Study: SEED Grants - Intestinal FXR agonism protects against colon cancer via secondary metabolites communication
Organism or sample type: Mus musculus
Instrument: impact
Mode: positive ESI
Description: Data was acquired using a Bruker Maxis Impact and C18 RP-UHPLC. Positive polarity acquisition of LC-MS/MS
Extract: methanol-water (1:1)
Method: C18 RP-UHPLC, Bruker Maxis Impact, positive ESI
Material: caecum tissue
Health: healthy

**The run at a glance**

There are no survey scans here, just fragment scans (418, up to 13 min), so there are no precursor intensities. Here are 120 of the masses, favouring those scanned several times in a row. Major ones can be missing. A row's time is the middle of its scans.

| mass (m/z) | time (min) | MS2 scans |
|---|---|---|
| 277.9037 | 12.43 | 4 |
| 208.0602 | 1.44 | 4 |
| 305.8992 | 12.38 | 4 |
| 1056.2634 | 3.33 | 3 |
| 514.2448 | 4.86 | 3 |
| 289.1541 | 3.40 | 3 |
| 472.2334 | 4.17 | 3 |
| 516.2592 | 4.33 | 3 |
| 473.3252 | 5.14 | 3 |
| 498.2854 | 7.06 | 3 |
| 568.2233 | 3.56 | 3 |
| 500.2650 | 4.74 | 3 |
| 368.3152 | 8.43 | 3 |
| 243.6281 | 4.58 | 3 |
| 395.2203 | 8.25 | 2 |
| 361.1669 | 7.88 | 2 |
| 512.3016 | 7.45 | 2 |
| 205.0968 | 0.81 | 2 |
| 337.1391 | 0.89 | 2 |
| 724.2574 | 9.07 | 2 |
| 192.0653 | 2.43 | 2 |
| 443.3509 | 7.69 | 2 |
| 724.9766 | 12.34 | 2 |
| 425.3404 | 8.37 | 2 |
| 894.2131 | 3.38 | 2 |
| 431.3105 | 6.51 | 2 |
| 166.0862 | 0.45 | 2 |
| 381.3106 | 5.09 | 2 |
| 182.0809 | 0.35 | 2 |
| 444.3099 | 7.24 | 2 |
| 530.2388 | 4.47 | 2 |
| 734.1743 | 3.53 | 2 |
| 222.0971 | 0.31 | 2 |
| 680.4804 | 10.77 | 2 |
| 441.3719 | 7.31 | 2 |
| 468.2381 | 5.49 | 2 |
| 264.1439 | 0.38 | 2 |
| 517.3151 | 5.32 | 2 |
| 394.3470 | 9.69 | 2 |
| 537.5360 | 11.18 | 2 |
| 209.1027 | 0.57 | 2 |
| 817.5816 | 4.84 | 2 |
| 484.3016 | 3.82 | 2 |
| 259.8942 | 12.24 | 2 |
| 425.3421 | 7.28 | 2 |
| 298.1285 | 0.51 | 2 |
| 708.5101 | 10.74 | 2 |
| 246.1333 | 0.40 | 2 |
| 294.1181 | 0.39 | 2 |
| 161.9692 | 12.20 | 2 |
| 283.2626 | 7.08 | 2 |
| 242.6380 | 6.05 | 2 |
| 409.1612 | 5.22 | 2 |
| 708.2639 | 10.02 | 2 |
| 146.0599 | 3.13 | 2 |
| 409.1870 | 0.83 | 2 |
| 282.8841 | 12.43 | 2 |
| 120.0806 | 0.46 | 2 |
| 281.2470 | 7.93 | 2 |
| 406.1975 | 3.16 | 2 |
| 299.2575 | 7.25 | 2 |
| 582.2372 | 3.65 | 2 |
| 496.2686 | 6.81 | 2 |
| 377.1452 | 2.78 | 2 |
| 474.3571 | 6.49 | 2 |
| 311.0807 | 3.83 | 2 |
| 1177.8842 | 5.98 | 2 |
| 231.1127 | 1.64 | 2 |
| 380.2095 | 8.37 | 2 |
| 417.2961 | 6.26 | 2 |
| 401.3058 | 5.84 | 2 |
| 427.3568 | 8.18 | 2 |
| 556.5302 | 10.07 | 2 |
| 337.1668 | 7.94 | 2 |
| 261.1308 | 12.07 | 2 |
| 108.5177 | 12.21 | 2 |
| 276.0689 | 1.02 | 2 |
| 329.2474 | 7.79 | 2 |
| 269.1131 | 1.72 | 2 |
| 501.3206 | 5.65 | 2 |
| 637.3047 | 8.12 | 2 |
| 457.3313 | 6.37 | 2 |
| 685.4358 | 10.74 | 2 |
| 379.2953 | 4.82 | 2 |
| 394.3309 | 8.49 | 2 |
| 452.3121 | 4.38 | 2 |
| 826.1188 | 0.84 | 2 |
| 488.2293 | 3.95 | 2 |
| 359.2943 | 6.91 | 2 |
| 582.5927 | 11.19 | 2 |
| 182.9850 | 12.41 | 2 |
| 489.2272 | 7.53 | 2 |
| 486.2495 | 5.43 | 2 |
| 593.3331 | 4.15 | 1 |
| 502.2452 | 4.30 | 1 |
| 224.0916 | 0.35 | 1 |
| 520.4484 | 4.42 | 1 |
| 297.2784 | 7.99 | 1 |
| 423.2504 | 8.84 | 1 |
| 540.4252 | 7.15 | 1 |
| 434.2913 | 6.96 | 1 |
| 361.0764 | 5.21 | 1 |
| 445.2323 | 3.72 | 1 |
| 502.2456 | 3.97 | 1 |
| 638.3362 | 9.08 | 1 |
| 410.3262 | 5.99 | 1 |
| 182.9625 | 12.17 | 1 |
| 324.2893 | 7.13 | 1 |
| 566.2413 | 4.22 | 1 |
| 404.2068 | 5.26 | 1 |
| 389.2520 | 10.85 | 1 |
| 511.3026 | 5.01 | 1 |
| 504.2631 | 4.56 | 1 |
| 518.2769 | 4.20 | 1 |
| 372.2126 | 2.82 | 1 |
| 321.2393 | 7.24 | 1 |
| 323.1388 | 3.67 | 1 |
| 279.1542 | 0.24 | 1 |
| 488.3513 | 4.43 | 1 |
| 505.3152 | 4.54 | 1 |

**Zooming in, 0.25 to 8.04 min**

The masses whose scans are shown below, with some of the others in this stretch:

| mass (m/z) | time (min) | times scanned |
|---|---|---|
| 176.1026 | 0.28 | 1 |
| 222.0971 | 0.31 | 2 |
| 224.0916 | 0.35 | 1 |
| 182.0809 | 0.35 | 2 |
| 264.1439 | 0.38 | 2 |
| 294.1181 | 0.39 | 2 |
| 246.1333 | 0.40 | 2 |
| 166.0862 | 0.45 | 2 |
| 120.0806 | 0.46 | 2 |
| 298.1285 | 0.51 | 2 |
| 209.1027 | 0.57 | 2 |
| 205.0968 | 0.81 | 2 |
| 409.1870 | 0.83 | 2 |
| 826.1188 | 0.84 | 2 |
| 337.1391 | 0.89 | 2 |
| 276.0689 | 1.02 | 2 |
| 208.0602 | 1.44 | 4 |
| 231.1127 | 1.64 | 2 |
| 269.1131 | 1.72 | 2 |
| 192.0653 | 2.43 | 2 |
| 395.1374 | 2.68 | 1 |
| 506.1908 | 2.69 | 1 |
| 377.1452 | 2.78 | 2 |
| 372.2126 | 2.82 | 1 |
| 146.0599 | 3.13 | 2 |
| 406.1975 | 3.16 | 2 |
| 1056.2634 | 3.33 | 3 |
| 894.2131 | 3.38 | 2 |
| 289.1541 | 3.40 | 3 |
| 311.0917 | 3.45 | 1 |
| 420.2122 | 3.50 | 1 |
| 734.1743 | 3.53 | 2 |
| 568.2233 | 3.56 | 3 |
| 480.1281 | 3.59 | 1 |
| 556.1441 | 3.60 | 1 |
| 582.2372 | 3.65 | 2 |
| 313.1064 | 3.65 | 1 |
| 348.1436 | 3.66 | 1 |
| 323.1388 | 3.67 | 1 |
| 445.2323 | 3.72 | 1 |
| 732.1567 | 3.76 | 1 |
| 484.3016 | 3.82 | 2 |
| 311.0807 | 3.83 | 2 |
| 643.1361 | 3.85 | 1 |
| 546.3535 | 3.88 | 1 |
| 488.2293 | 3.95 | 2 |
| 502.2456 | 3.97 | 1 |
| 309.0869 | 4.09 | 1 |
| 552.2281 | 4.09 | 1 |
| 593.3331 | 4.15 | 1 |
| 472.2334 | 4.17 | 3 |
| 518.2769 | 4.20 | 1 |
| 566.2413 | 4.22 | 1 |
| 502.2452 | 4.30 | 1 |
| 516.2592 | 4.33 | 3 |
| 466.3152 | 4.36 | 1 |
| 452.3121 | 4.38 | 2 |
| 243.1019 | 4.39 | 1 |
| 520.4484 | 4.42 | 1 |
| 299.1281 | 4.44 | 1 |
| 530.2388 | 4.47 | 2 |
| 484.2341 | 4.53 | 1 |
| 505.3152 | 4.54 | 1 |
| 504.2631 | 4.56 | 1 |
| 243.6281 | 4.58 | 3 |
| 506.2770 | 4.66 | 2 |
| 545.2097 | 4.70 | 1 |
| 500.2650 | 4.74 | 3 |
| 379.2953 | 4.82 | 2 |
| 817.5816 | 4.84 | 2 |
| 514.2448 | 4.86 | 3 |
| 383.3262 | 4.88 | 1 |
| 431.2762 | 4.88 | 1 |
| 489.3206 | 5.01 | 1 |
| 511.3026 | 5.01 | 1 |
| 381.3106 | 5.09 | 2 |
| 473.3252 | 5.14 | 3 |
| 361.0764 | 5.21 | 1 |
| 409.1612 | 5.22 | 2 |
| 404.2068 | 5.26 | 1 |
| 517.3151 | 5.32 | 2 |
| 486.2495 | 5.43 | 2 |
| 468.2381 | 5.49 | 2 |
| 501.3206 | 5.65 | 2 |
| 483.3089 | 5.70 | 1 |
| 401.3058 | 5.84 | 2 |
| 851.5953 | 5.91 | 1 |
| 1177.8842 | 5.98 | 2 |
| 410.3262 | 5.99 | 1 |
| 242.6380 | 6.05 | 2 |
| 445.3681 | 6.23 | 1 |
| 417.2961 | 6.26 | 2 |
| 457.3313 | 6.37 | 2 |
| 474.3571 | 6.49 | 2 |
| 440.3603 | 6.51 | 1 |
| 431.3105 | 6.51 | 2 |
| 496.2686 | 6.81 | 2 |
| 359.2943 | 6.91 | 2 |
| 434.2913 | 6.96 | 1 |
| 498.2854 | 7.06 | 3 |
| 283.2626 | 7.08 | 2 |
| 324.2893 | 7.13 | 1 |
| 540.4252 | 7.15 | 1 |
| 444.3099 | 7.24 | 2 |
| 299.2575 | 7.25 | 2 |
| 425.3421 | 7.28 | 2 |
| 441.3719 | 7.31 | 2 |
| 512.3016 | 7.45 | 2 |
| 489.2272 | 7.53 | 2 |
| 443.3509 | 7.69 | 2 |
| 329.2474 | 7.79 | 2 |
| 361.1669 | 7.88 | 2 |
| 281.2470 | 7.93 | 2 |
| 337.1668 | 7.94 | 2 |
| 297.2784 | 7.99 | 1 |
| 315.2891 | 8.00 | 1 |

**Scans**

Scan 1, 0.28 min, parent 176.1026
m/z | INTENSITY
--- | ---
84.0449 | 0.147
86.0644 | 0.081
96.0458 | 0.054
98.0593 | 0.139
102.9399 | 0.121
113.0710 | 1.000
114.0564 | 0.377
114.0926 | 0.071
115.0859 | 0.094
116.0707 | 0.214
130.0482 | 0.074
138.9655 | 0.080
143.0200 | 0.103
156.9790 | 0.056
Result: Likely formula C6H13N3O3 ([M+H]+, ion C6H14N3O3+). Confidence 0.94.
Possible structures for C6H13N3O3 [M+H]+ (probability):
Citrulline, NC(=O)NCCCC(N)C(=O)O (14%)
other (86%)
Fragment ions:
84.0449 C4H6NO+ (loss of C2H8N2O2)
98.0593 C5H8NO+ (loss of CH6N2O2)
113.0710 C5H9N2O+ (loss of CH5NO2)
115.0859 C5H11N2O+ (loss of CH3NO2)
116.0707 C5H10NO2+ (loss of CH4N2O)

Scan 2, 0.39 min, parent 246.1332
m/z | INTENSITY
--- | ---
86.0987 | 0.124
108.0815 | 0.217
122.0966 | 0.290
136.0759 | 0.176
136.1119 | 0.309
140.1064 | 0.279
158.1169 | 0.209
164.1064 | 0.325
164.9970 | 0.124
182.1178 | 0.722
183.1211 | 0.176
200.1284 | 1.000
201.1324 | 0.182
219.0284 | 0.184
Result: Likely formula C11H19NO5 ([M+H]+, ion C11H20NO5+). Confidence 0.92. Class: Carboxylic acids and derivatives.
Possible structures for C11H19NO5 [M+H]+ (probability):
CC(C)CC(C(=O)O)N1CC(O)CC1C(=O)O (41%)
CC(=O)C(CCC(=O)O)NC(C(=O)O)C(C)C (in silico) (3%)
other (56%)
Fragment ions:
108.0815 C7H10N+
122.0966 C8H12N+
136.0759 C8H10NO+
136.1119 C9H14N+
140.1064 C8H14NO+
158.1169 C8H16NO2+ (loss of C3H4O3)
164.1064 C10H14NO+
182.1178 C10H16NO2+ (loss of CH2O2 + H2O)
200.1284 C10H18NO3+ (loss of CH2O2)

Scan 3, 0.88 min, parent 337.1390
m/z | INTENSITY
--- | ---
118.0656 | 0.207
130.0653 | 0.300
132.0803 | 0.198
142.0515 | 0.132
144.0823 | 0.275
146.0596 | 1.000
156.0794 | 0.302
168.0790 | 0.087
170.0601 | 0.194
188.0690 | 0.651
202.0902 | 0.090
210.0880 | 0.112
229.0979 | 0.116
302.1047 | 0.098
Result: Likely formula C16H20N2O6 ([M+H]+, ion C16H21N2O6+). Confidence 0.96.
Possible structures for C16H20N2O6 [M+H]+ (probability):
NC(Cc1cn(C2OCC(O)C(O)C2O)c2ccccc12)C(=O)O (11%)
NC(Cc1cn(C2OC(CO)C(O)C2O)c2ccccc12)C(=O)O (in silico) (9%)
O=C(O)C1Cc2c([nH]c3ccccc23)C(C(O)C(O)C(O)CO)N1 (8%)
NC(Cc1c(C2OCC(O)C(O)C2O)[nH]c2ccccc12)C(=O)O (7%)
other (65%)
Fragment ions:
118.0656 C8H8N+
130.0653 C9H8N+
132.0803 C9H10N+
142.0515 C9H6N2+•
146.0596 C9H8NO+
170.0601 C11H8NO+
210.0880 C11H14O4+•

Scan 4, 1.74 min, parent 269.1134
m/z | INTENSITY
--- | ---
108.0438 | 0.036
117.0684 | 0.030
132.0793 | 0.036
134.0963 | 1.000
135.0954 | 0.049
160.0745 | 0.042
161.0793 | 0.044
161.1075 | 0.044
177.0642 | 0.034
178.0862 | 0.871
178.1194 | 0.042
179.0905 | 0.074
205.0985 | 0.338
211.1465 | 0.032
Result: Likely formula C12H16N2O5 ([M+H]+, ion C12H17N2O5+). Confidence 0.91. Class: Carboxylic acids and derivatives.
Possible structures for C12H16N2O5 [M+H]+ (probability):
NC(CCCCn1c(C=O)ccc1C(=O)O)C(=O)O (in silico) (19%)
other (81%)
Fragment ions:
134.0963 C9H12N+
160.0745 C10H10NO+
161.1075 C10H13N2+
178.0862 C10H12NO2+ (loss of C2H5NO3)

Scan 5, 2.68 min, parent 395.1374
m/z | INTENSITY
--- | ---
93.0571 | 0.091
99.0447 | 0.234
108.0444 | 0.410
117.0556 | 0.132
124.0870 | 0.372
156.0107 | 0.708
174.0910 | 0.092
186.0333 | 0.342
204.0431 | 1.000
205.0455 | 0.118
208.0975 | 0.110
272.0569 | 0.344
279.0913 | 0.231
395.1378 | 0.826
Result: Likely formula C17H22N4O5S ([M+H]+, ion C17H23N4O5S+). Confidence 0.94.
Possible structures for C17H22N4O5S [M+H]+ (probability):
Cc1cc(C)nc(NS(=O)(=O)c2ccc(NC3CC(O)C(CO)O3)cc2)n1 (in silico) (17%)
other (83%)
Fragment ions:
99.0447 C5H7O2+
108.0444 C6H6NO+
124.0870 C6H10N3+
156.0107 C6H6NO2S+
174.0910 C11H12NO+
204.0431 C6H10N3O3S+
208.0975 C11H14NO3+
272.0569 C9H12N4O4S+•
279.0913 C12H15N4O2S+
395.1378 precursor

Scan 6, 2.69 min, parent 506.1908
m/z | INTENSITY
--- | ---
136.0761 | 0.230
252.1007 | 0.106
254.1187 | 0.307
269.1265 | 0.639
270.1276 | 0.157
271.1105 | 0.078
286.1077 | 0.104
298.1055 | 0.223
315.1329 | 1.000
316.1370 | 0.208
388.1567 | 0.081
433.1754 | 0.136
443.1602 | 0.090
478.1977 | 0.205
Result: Likely formula C27H27N3O7 ([M+H]+, ion C27H28N3O7+). Confidence 0.94.
Possible structures for C27H27N3O7 [M+H]+ (probability):
NC1Cc2ccc(O)c(c2)Oc2ccc(cc2)CC(C(=O)O)NC(=O)C(Cc2ccc(O)cc2)NC1=O (in silico) (14%)
NC1Cc2ccc(cc2)Oc2cc(ccc2O)CC(C(=O)O)N=C(O)C(Cc2ccc(O)cc2)N=C1O (in silico) (3%)
other (83%)
Fragment ions:
136.0761 C8H10NO+
252.1007 C16H14NO2+
269.1265 C13H19NO5+•
271.1105 C20H15O+
286.1077 C16H16NO4+
298.1055 C14H18O7+•
315.1329 C17H19N2O4+
433.1754 C25H25N2O5+ (loss of C2H3NO2)
443.1602 C26H23N2O5+ (loss of CH5NO2)
478.1977 C26H28N3O6+ (loss of CO)

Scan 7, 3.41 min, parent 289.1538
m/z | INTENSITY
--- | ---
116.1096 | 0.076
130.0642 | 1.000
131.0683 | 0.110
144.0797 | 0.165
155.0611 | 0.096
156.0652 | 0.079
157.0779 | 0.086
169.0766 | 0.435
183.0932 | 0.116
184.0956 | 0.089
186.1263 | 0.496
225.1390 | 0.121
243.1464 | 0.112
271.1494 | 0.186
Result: Likely formula C16H20N2O3 ([M+H]+, ion C16H21N2O3+). This scan alone may not settle the call. Confidence 0.85.
Possible structures for C16H20N2O3 [M+H]+ (probability):
2-[(2-indol-1-ylacetyl)amino]-4-methylpentanoic acid, CC(C)CC(NC(=O)Cn1ccc2ccccc21)C(=O)O (13%)
Indole-3-acetyl-L-leucine, CC(C)CC(NC(=O)Cc1c[nH]c2ccccc12)C(=O)O (4%)
2-(3-indol-1-ylpropanoylamino)-3-methylbutanoic acid, CC(C)C(NC(=O)CCn1ccc2ccccc21)C(=O)O (3%)
N-(2-methylbutanoyl)-tryptophan, CCC(C)C(=O)NC(Cc1c[nH]c2ccccc12)C(=O)O (3%)
other (77%)
Fragment ions:
130.0642 C9H8N+
144.0797 C10H10N+
155.0611 C10H7N2+
156.0652 C7H10NO3+
169.0766 C11H9N2+
184.0956 C9H14NO3+
225.1390 C15H17N2+ (loss of CH2O2 + H2O)

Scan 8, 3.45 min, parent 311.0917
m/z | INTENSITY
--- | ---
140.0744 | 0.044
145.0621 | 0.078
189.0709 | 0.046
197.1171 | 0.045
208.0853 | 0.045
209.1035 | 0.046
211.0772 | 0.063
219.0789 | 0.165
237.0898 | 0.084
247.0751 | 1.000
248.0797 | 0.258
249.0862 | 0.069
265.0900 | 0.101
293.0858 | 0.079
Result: The ion is C18H15O5+. Confidence 0.92.
Fragment ions:
237.0898 C16H13O2+ (loss of C2H2O3)
247.0751 C17H11O2+ (loss of CH2O2 + H2O)

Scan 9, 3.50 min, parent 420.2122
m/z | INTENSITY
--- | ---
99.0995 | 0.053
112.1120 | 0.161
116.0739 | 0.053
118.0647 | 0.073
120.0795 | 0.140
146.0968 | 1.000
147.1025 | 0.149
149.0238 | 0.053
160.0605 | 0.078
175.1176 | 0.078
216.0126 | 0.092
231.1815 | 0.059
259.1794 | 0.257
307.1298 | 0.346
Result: By mass alone: 160.0605 C6H10NO4+, 146.0968 C10H12N+, 118.0647 C8H8N+, 112.1120 C7H14N+. No confident formula. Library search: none.

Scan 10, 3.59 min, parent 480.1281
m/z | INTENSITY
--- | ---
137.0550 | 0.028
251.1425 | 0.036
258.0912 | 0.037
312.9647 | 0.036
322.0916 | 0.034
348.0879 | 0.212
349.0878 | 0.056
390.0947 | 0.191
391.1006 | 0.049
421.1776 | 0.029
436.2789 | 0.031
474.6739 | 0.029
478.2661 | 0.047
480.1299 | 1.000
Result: Best ion formula, uncertain: C25H22NO9+. This scan alone may not settle the call.

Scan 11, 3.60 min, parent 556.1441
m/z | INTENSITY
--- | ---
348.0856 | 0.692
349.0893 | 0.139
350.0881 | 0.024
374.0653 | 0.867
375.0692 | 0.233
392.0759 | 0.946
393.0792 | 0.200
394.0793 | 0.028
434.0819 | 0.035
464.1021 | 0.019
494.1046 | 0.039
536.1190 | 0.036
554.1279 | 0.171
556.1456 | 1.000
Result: Tentative formulas, best first: C19H30N3O14S+ 0.18. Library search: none.

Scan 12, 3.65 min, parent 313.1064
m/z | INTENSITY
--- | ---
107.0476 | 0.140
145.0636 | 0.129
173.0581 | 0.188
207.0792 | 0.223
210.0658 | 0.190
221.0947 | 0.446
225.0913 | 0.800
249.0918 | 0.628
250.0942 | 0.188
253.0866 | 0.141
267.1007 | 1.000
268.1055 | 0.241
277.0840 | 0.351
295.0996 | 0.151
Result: Best ion formula, uncertain: C18H17O5+. This scan alone may not settle the call.

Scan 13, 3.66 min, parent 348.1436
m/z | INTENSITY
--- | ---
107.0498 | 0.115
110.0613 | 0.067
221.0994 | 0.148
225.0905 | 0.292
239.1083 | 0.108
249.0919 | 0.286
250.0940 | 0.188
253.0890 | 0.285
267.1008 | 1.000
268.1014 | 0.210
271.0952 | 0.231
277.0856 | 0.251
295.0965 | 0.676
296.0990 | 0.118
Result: Likely formula C18H18O6 ([M+NH4]+, ion C18H22NO6+). Confidence 0.97.
Fragment ions:
107.0498 C7H7O+
225.0905 C15H13O2+
267.1008 C17H15O3+
271.0952 C16H15O4+ (loss of C2H7NO2)
277.0856 C18H13O3+
295.0965 C18H15O4+ (loss of 2 H2O + NH3)

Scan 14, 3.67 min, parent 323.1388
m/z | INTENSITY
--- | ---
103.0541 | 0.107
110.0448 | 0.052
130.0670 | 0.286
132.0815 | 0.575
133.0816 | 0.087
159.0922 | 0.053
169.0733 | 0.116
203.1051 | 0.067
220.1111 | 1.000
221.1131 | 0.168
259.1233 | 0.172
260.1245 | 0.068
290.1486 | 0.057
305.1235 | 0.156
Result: Likely formula C19H18N2O3 ([M+H]+, ion C19H19N2O3+). This scan alone may not settle the call. Confidence 0.74.
Fragment ions:
103.0541 C8H7+
132.0815 C9H10N+
159.0922 C10H11N2+
169.0733 C8H11NO3+•
220.1111 C16H14N+
259.1233 C18H15N2+ (loss of CH2O2 + H2O)

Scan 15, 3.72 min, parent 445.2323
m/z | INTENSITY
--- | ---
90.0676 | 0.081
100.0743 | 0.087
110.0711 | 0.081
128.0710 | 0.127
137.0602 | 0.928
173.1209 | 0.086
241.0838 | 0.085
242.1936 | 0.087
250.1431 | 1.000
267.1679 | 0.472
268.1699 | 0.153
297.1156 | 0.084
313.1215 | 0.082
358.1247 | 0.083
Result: Likely formula C24H32N2O6 ([M+H]+, ion C24H33N2O6+). Confidence 0.76.
Possible structures for C24H32N2O6 [M+H]+ (probability):
JBIR-94, COc1cc(CCC(=O)NCCCCNC(=O)CCc2ccc(O)c(OC)c2)ccc1O (40%)
other (60%)
Fragment ions:
128.0710 C6H10NO2+
137.0602 C8H9O2+
250.1431 C14H20NO3+
313.1215 C22H17O2+

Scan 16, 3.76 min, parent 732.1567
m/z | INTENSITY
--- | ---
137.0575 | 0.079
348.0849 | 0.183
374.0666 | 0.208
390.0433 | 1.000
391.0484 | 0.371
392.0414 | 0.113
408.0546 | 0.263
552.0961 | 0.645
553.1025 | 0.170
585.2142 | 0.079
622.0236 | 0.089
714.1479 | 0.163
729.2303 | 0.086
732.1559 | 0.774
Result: Best formula C34H31BrFN7O6 as [M+H]+; not identified further.
Fragment ions:
585.2142 C32H30FN4O6+
714.1479 C34H30BrFN7O5+ (loss of H2O)
732.1559 precursor

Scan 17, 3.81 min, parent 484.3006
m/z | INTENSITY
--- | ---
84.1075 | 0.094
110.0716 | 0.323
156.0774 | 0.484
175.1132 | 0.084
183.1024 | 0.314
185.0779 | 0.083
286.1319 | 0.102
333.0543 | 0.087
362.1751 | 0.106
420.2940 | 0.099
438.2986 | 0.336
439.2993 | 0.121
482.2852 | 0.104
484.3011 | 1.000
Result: No confident formula. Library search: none.

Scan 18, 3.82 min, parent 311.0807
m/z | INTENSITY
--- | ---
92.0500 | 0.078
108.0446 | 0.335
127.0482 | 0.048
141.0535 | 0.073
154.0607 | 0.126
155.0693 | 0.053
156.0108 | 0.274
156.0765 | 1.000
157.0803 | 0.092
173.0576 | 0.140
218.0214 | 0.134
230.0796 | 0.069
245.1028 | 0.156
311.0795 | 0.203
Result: [M+H]+ of C12H14N4O4S, probably Sulfadimethoxine, COc1cc(NS(=O)(=O)c2ccc(N)cc2)nc(OC)n1. Confidence 0.79. Class: Benzene and substituted derivatives.
Possible structures for C12H14N4O4S [M+H]+ (probability):
Sulfadimethoxine, COc1cc(NS(=O)(=O)c2ccc(N)cc2)nc(OC)n1 (79%)
sulphamoprine, COc1cc(OC)nc(NS(=O)(=O)c2ccc(N)cc2)n1 (9%)
Sulfadoxine, COc1ncnc(NS(=O)(=O)c2ccc(N)cc2)c1OC (5%)
other (7%)
Fragment ions:
92.0500 C6H6N+
108.0446 C6H6NO+
154.0607 C6H8N3O2+
155.0693 C8H11O3+
156.0108 C6H6NO2S+
156.0765 C6H10N3O2+
173.0576 C9H7N3O+•
245.1028 C12H13N4O2+ (loss of H2O2S)
311.0795 precursor

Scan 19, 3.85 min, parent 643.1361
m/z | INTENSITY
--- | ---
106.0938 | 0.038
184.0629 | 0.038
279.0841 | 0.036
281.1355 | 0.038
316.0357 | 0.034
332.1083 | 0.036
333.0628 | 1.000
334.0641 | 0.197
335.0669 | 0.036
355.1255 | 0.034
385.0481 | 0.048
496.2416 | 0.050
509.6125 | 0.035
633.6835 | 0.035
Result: Elutes with scan 18, and the two masses fit one molecule, C12H14N4O4S, as [M+H]+ there and [2M+Na]+ here. The ion is then C24H28N8NaO8S2+.

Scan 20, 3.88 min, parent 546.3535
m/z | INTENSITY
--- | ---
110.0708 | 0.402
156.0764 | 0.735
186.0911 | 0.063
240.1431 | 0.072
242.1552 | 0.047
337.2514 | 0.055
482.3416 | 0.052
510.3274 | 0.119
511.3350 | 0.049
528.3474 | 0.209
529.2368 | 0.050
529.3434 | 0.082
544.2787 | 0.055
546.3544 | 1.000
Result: The ion is C30H48N3O6+. Confidence 1.00. Class: Steroids and steroid derivatives.
Fragment ions:
110.0708 C5H8N3+
156.0764 C6H10N3O2+
186.0911 C12H12NO+
240.1431 C9H22NO6+
337.2514 C24H33O+
546.3544 precursor

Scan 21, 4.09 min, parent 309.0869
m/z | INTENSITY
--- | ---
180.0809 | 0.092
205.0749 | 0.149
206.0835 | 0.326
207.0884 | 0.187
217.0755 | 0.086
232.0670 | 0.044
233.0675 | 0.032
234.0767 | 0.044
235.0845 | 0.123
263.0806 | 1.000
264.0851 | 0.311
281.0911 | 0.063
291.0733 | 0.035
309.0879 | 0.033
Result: [M+H]+ of C17H12N2O4, probably Flazin, O=C(O)c1cc2c([nH]c3ccccc32)c(-c2ccc(CO)o2)n1. Confidence 0.80.
Possible structures for C17H12N2O4 [M+H]+ (probability):
Flazin, O=C(O)c1cc2c([nH]c3ccccc32)c(-c2ccc(CO)o2)n1 (80%)
other (20%)
Fragment ions:
180.0809 C13H10N+
205.0749 C14H9N2+
206.0835 C14H10N2+•
217.0755 C15H9N2+ (loss of C2H4O4)
263.0806 C16H11N2O2+ (loss of CH2O2)
281.0911 C16H13N2O3+ (loss of CO)
309.0879 precursor

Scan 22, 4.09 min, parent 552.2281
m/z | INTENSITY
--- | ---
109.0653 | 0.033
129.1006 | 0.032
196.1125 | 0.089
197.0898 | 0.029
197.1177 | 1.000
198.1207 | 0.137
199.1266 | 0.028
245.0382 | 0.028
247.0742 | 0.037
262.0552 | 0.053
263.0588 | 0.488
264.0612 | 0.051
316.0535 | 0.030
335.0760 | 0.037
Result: Best ion formula, uncertain: C23H38NO14+. This scan alone may not settle the call. Confidence 0.79.
Fragment ions:
196.1125 C14H14N+
197.1177 C11H17O3+
262.0552 C9H12NO8+

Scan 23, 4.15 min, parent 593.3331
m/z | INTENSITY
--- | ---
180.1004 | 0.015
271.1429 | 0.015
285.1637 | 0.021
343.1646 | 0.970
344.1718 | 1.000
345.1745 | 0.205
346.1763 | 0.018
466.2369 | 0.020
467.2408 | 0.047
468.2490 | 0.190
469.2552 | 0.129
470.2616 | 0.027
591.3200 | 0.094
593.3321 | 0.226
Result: Likely formula C33H44N4O6 ([M+H]+, ion C33H45N4O6+). Confidence 0.88. Class: Tetrapyrroles and derivatives.
Possible structures for C33H44N4O6 [M+H]+ (probability):
CCC1=C(C)C(=O)NC1CC1=NC(=Cc2[nH]c(CC3NC(=O)C(CC)C3C)c(C)c2CCC(=O)O)C(CCC(=O)O)=C1C (in silico) (12%)
CCC=C(C)C(Cc1[nH]c(C=C2N=C(CC3NC(=O)C(C)=C3CC)C(C)=C2CCC(=O)O)c(CCC(=O)O)c1C)NC=O (4%)
other (84%)
Fragment ions:
343.1646 C19H23N2O4+
344.1718 C19H24N2O4+•
468.2490 C26H34N3O5+
469.2552 C26H35N3O5+•
593.3321 precursor

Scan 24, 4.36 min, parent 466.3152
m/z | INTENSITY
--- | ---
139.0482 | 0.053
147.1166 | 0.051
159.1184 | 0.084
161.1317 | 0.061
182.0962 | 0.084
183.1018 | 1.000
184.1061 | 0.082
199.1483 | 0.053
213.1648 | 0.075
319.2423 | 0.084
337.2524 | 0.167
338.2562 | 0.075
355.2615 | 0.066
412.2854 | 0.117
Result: [M+H]+ of C26H43NO6; probably glycohyocholic acid, CC(CCC(=O)NCC(=O)O)C1CCC2C3C(O)C(O)C4CC(O)CCC4(C)C3CCC12C or a near isomer. Confidence 0.77. Class: Steroids and steroid derivatives.
Possible structures for C26H43NO6 [M+H]+ (probability):
glycohyocholic acid, CC(CCC(=O)NCC(=O)O)C1CCC2C3C(O)C(O)C4CC(O)CCC4(C)C3CCC12C (17%)
CC(CCC(=O)NCC(=O)O)C1CCC2C3(O)CCC4CC(O)CCC4(C)C3CC(O)C12C (4%)
other (79%)
Fragment ions:
147.1166 C11H15+
161.1317 C12H17+
182.0962 C13H12N+
183.1018 C10H15O3+
199.1483 C15H19+
319.2423 C24H31+
337.2524 C24H33O+
355.2615 C24H35O2+
412.2854 C26H38NO3+ (loss of 3 H2O)

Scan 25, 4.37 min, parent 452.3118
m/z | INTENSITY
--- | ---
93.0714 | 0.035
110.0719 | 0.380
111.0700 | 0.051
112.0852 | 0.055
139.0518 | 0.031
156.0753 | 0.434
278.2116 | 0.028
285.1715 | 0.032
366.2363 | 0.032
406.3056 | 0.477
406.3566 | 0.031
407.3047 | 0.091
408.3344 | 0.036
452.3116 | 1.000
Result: Likely formula C24H41N3O5 ([M+H]+, ion C24H42N3O5+). This scan alone may not settle the call. Confidence 0.76.
Fragment ions:
110.0719 C5H8N3+
278.2116 C17H28NO2+
406.3056 C23H40N3O3+ (loss of CH2O2)
452.3116 precursor

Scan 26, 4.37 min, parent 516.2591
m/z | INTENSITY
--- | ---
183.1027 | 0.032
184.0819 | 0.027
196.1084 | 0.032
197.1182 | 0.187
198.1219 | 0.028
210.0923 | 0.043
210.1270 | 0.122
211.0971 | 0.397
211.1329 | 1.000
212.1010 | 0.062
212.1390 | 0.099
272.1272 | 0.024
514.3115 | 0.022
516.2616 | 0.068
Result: Best ion formula, uncertain: C28H38NO8+. This scan alone may not settle the call. Confidence 0.74.
Fragment ions:
210.1270 C15H16N+
211.0971 C11H15O4+
211.1329 C12H19O3+
516.2616 precursor

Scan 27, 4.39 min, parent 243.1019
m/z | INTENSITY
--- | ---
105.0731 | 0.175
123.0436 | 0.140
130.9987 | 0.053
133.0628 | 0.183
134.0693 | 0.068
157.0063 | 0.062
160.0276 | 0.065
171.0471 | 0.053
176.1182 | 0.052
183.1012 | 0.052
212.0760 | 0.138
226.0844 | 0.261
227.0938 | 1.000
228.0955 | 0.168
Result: Best ion formula, uncertain: C15H15O3+. This scan alone may not settle the call. Some main peaks are unassigned, so the spectrum may be mixed.

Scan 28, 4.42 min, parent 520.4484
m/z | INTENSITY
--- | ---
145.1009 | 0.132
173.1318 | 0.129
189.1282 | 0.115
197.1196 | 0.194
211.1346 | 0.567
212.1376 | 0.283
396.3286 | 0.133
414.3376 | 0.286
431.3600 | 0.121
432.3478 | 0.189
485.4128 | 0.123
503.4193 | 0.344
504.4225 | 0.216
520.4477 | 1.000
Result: Likely formula C31H57N3O3 ([M+H]+, ion C31H58N3O3+). This scan alone may not settle the call. Confidence 0.72.
Fragment ions:
145.1009 C11H13+
173.1318 C13H17+
197.1196 C14H15N+•
211.1346 C15H17N+•
432.3478 C27H46NO3+ (loss of C4H12N2)
503.4193 C31H55N2O3+ (loss of NH3)
520.4477 precursor

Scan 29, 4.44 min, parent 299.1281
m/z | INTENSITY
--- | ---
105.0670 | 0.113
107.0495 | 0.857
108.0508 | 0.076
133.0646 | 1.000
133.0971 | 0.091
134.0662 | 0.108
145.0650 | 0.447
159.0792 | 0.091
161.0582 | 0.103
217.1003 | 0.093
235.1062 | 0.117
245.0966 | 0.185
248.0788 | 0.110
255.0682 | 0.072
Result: The ion is C18H19O4+. This scan alone may not settle the call. Confidence 0.98.
Possible structures for C18H18O4 [M+H]+ (probability):
Enterolactone, O=C1OCC(Cc2cccc(O)c2)C1Cc1cccc(O)c1 (25%)
3,4-bis[(4-hydroxyphenyl)methyl]oxolan-2-one, O=C1OCC(Cc2ccc(O)cc2)C1Cc1ccc(O)cc1 (4%)
other (71%)
Fragment ions:
107.0495 C7H7O+
133.0646 C9H9O+
145.0650 C10H9O+
217.1003 C17H13+
245.0966 C18H13O+ (loss of 3 H2O)

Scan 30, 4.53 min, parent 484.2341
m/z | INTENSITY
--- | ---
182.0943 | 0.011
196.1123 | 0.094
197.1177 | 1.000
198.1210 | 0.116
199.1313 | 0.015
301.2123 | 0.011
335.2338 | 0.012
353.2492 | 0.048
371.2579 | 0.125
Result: Best ion formula, uncertain: C24H38NO7S+. This scan alone may not settle the call. Confidence 0.59.
Fragment ions:
196.1123 C14H14N+
197.1177 C11H17O3+
353.2492 C21H37O2S+

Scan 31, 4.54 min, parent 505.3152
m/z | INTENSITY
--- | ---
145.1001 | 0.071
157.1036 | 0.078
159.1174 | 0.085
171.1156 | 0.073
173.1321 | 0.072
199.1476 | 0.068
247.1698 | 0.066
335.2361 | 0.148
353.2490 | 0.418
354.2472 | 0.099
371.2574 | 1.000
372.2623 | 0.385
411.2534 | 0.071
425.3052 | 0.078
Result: Likely formula C29H44O7 ([M+H]+, ion C29H45O7+). Confidence 0.76. Class: Steroids and steroid derivatives.
Possible structures for C29H44O7 [M+H]+ (probability):
COC(=O)CCC(C)C1CCC2C3C(OC(C)=O)CC4CC(=O)CCC4(C)C3CC(OC(C)=O)C12C (34%)
COC(=O)CCC(C)C1CCC2C3C(OC(C)=O)CC4CC(OC(C)=O)CCC4(C)C3CC(=O)C12C (16%)
COC(=O)CCC(C)C1CCC2C3C(=O)CC4CC(OC(C)=O)CCC4(C)C3CC(OC(C)=O)C12C (5%)
COC(=O)CCC(C)C1CCC2C3CCC4CC(OC(C)=O)CCC4(C)C3C(OC(C)=O)C(=O)C12C (5%)
other (40%)
Fragment ions:
145.1001 C11H13+
159.1174 C12H15+
173.1321 C13H17+
199.1476 C15H19+
247.1698 C16H23O2+
371.2574 C24H35O3+
411.2534 C26H35O4+
425.3052 C28H41O3+ (loss of CH4O4)

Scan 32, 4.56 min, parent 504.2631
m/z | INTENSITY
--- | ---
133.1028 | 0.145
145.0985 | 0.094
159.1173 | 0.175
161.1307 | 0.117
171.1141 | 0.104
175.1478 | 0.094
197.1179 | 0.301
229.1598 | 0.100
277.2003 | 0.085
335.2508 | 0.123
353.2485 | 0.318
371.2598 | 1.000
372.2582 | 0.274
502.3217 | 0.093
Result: The ion is C24H42NO8S+. This scan alone may not settle the call. Confidence 0.97.
Possible structures for C24H38O8S [M+NH4]+ (probability):
CC(CCC(=O)O)C1CCC2C3C(OS(=O)(=O)O)CC4CC(=O)CCC4(C)C3CC(O)C12C (13%)
other (87%)
Fragment ions:
159.1173 C12H15+
175.1478 C13H19+
197.1179 C11H17O3+
277.2003 C14H29O5+
371.2598 C21H39O3S+

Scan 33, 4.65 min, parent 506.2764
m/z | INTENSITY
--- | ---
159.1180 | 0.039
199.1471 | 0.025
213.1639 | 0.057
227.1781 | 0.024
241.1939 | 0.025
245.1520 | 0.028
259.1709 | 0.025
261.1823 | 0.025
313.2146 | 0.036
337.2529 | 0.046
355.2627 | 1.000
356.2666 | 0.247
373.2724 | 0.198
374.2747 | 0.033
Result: The ion is C24H44NO8S+. This scan alone may not settle the call.

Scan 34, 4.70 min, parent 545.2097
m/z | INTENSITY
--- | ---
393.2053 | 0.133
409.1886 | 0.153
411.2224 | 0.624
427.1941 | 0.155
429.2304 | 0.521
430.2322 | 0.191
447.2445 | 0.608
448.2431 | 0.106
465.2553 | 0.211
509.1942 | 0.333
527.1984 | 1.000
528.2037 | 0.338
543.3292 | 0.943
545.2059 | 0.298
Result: Losses from the precursor: H2O to 527.1984. No confident formula. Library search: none.

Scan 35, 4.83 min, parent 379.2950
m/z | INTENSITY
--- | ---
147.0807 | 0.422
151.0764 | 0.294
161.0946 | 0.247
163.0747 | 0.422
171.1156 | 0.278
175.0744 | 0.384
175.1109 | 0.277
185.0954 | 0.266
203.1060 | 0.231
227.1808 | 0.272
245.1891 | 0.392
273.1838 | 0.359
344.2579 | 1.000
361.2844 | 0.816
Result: Best ion formula, uncertain: C22H39N2O3+. Confidence 0.54.
Fragment ions:
147.0807 C10H11O+
163.0747 C10H11O2+
175.0744 C11H11O2+
175.1109 C12H15O+
185.0954 C13H13O+
203.1060 C13H15O2+
245.1891 C17H25O+
344.2579 C22H34NO2+ (loss of H2O + NH3)
361.2844 C22H37N2O2+ (loss of H2O)

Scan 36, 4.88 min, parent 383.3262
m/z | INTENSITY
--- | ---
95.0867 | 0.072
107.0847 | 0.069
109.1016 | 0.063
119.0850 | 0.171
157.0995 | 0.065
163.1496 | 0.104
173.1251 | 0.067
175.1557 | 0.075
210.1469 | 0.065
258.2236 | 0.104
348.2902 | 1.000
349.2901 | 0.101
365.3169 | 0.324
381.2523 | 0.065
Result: Best ion formula, uncertain: C22H43N2O3+. Confidence 0.80.
Fragment ions:
107.0847 C8H11+
109.1016 C8H13+
119.0850 C9H11+
348.2902 C22H38NO2+ (loss of H2O + NH3)
365.3169 C22H41N2O2+ (loss of H2O)

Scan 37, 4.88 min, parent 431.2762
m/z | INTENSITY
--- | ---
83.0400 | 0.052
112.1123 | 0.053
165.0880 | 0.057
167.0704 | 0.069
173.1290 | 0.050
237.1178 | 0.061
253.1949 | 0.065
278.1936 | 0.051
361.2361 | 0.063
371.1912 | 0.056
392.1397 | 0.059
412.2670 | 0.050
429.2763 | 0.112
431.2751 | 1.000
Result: Best ion formula, uncertain: C24H40NaO5+. This scan alone may not settle the call.

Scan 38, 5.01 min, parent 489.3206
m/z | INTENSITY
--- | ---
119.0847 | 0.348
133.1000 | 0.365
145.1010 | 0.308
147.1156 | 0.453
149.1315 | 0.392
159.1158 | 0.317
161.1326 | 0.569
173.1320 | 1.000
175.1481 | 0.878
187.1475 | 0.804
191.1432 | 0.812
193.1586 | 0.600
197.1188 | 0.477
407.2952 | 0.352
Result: Likely formula C29H44O6 ([M+H]+, ion C29H45O6+). Confidence 0.90.
Possible structures for C29H44O6 [M+H]+ (probability):
CC1(C)CCC2(C(=O)O)CCC3=C(CCC4C3(C)CCC3C4(C)CC(O)C(O)C3(C)C(=O)O)C2C1 (15%)
other (85%)
Fragment ions:
119.0847 C9H11+
145.1010 C11H13+
149.1315 C11H17+
159.1158 C12H15+
161.1326 C12H17+
173.1320 C13H17+
175.1481 C13H19+
187.1475 C14H19+
191.1432 C13H19O+
193.1586 C13H21O+
407.2952 C28H39O2+

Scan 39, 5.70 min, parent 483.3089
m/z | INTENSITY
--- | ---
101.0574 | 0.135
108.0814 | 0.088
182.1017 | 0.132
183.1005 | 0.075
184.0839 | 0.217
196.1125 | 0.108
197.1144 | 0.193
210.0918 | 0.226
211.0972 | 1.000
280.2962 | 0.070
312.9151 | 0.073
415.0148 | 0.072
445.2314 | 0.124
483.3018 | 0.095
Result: No confident formula. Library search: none.

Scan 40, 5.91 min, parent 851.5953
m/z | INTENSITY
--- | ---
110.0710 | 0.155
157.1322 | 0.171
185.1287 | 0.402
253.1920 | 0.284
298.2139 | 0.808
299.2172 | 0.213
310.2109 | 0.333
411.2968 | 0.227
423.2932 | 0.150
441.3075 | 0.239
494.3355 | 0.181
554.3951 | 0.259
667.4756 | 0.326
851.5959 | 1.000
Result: By mass alone: 110.0710 C5H8N3+. Possible markers: 110.0710 (histidine immonium). No confident formula. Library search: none.

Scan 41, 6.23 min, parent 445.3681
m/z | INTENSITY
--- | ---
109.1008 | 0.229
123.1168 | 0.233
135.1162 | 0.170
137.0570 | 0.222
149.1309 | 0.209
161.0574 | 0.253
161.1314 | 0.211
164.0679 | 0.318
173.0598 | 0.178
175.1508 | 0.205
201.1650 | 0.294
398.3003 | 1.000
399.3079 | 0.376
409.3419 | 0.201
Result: Best ion formula, uncertain: C29H49O3+. This scan alone may not settle the call. Some main peaks are unassigned, so the spectrum may be mixed.

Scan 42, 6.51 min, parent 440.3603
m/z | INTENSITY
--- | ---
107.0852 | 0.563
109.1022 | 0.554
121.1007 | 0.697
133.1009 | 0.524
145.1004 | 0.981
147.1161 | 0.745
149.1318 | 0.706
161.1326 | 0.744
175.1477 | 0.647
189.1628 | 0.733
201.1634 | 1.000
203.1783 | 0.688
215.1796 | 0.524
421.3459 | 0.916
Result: The ion is C30H47O2+. What was isolated is the M+1 isotope of that ion. Confidence 0.97.

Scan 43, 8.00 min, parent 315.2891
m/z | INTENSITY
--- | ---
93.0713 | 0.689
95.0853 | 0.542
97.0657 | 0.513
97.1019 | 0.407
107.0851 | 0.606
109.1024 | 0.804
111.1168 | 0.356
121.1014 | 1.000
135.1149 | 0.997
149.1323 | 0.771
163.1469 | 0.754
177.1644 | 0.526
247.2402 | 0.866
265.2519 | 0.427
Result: The ion is C19H39O3+. Another ion of the same compound would help confirm this.

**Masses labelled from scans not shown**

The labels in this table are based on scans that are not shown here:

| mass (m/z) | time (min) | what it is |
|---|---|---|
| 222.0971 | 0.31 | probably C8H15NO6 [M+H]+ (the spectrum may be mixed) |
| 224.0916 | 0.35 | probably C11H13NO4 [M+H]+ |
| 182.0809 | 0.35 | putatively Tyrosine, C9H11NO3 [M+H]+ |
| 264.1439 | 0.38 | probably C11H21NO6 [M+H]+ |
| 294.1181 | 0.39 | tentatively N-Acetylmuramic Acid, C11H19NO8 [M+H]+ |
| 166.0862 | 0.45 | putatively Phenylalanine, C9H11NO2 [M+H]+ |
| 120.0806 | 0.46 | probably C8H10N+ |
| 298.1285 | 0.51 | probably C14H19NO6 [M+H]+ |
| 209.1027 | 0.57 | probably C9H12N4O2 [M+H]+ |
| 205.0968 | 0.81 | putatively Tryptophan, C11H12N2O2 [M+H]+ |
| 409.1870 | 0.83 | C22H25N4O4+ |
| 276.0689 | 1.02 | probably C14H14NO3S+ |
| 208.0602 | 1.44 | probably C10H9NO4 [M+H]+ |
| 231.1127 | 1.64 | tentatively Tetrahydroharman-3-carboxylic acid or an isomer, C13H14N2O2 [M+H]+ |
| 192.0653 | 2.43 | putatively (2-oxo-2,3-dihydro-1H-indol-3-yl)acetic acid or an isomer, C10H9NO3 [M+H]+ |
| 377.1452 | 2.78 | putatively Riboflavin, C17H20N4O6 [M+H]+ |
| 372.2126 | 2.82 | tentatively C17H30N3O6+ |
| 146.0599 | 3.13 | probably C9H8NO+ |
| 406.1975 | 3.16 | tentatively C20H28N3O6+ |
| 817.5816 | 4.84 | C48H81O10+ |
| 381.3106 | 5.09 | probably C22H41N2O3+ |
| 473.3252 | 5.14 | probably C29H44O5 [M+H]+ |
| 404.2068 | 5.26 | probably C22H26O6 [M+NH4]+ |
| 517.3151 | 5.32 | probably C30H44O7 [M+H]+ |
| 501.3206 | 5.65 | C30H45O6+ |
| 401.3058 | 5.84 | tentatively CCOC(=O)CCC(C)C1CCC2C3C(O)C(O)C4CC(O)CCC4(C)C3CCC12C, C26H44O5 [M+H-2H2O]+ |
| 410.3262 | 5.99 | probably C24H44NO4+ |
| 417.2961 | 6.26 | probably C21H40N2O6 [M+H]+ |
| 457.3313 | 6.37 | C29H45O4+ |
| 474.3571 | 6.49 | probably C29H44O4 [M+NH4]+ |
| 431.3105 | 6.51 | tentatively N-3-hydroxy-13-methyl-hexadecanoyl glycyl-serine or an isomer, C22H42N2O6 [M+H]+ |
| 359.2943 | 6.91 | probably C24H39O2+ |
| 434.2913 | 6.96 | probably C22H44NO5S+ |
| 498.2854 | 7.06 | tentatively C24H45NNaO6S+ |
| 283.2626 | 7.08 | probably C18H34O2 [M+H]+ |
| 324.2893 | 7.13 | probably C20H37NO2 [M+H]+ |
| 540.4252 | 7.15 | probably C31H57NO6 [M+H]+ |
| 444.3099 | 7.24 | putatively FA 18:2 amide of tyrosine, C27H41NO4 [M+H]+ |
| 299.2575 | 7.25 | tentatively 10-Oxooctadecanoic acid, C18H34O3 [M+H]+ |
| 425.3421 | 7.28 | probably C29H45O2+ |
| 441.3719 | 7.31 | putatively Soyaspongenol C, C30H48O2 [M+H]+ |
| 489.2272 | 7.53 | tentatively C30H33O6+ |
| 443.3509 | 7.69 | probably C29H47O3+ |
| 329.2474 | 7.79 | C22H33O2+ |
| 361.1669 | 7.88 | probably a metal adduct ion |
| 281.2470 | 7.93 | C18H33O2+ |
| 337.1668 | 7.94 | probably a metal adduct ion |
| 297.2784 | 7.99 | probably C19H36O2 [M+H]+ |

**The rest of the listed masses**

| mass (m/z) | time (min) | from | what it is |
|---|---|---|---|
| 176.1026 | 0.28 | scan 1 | probably C6H13N3O3 [M+H]+ |
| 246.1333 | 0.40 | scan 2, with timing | probably [M+H-H2O]+ of the molecule that gives 264.1439 (C11H21NO6) |
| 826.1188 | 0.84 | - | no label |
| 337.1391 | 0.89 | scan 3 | probably C16H20N2O6 [M+H]+ |
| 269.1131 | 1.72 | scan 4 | probably C12H16N2O5 [M+H]+ |
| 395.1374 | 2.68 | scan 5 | probably C17H22N4O5S [M+H]+ |
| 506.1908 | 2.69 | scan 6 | probably C27H27N3O7 [M+H]+ |
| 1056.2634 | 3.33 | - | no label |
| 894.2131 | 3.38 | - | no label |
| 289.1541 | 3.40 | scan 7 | probably C16H20N2O3 [M+H]+ |
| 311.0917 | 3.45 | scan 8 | C18H15O5+ |
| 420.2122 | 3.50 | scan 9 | no label |
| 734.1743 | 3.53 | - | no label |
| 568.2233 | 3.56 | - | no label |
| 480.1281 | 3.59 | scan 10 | tentatively C25H22NO9+ |
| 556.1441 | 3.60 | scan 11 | no label |
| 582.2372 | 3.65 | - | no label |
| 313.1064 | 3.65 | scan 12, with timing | probably [M+H-H2O]+ of the molecule that gives 348.1436 (C18H18O6) |
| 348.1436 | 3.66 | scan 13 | probably C18H18O6 [M+NH4]+ |
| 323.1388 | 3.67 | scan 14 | probably C19H18N2O3 [M+H]+ |
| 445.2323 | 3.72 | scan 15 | probably C24H32N2O6 [M+H]+ |
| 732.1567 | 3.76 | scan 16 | probably C34H31BrFN7O6 [M+H]+ |
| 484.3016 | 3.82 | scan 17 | no label |
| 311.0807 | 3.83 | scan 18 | likely Sulfadimethoxine, C12H14N4O4S [M+H]+, often an added standard |
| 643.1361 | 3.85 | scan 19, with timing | probably [2M+Na]+ of the molecule that gives 311.0807 (likely Sulfadimethoxine), often an added standard |
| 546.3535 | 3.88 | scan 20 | C30H48N3O6+ |
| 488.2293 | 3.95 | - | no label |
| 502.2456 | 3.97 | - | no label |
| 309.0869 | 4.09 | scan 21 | likely Flazin, C17H12N2O4 [M+H]+ |
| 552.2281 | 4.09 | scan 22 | tentatively C23H38NO14+ |
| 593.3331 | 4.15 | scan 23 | probably C33H44N4O6 [M+H]+ |
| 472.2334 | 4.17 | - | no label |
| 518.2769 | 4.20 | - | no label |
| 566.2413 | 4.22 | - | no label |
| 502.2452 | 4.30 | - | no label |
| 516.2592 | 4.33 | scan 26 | tentatively C28H38NO8+ |
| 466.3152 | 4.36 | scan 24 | likely glycohyocholic acid or an isomer, C26H43NO6 [M+H]+ |
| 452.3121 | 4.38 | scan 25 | probably C24H41N3O5 [M+H]+ |
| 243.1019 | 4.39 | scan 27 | tentatively C15H15O3+ (the spectrum may be mixed) |
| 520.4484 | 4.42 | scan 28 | probably C31H57N3O3 [M+H]+ |
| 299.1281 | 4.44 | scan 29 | probably C18H19O4+ |
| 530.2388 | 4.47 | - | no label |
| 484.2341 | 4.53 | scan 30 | tentatively C24H38NO7S+ |
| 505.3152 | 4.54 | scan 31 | probably C29H44O7 [M+H]+ |
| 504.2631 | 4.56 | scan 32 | probably C24H42NO8S+ |
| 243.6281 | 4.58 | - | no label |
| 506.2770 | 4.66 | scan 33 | probably C24H44NO8S+ |
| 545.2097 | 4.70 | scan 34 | no label |
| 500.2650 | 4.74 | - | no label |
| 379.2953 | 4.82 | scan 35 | tentatively C22H39N2O3+ |
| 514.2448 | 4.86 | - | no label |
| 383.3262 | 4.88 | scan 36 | tentatively C22H43N2O3+ |
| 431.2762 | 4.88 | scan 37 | tentatively C24H40NaO5+ |
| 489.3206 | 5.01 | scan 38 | probably C29H44O6 [M+H]+ |
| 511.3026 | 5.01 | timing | probably [M+Na]+ of the molecule that gives 489.3206 (C29H44O6) |
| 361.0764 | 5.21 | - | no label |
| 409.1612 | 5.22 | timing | probably [M+Na]+ of the molecule that gives 404.2068 (C22H26O6) |
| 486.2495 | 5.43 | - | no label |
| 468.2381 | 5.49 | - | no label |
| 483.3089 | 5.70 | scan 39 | no label |
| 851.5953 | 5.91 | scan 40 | no label |
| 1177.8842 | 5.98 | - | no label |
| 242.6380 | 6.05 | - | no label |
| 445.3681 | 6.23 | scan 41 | tentatively C29H49O3+ (the spectrum may be mixed) |
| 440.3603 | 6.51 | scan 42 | perhaps an isotope peak of C30H47O2+ |
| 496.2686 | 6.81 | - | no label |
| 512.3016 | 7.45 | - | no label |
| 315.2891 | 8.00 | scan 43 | probably C19H39O3+ |

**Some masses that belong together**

- At 0.38 min, 2 masses probably come from one molecule, C11H21NO6: 264.1439 [M+H]+ and 246.1333 [M+H-H2O]+.
- At 3.66 min, 2 masses probably come from one molecule, C18H18O6: 348.1436 [M+NH4]+ and 313.1064 [M+H-H2O]+.
- At 3.83 min, 2 masses probably come from one molecule, likely Sulfadimethoxine (C12H14N4O4S), often an added standard: 311.0807 [M+H]+ and 643.1361 [2M+Na]+.
- At 5.01 min, 2 masses probably come from one molecule, C29H44O6: 489.3206 [M+H]+ and 511.3026 [M+Na]+.
- At 5.26 min, 2 masses probably come from one molecule, C22H26O6: 404.2068 [M+NH4]+ and 409.1612 [M+Na]+.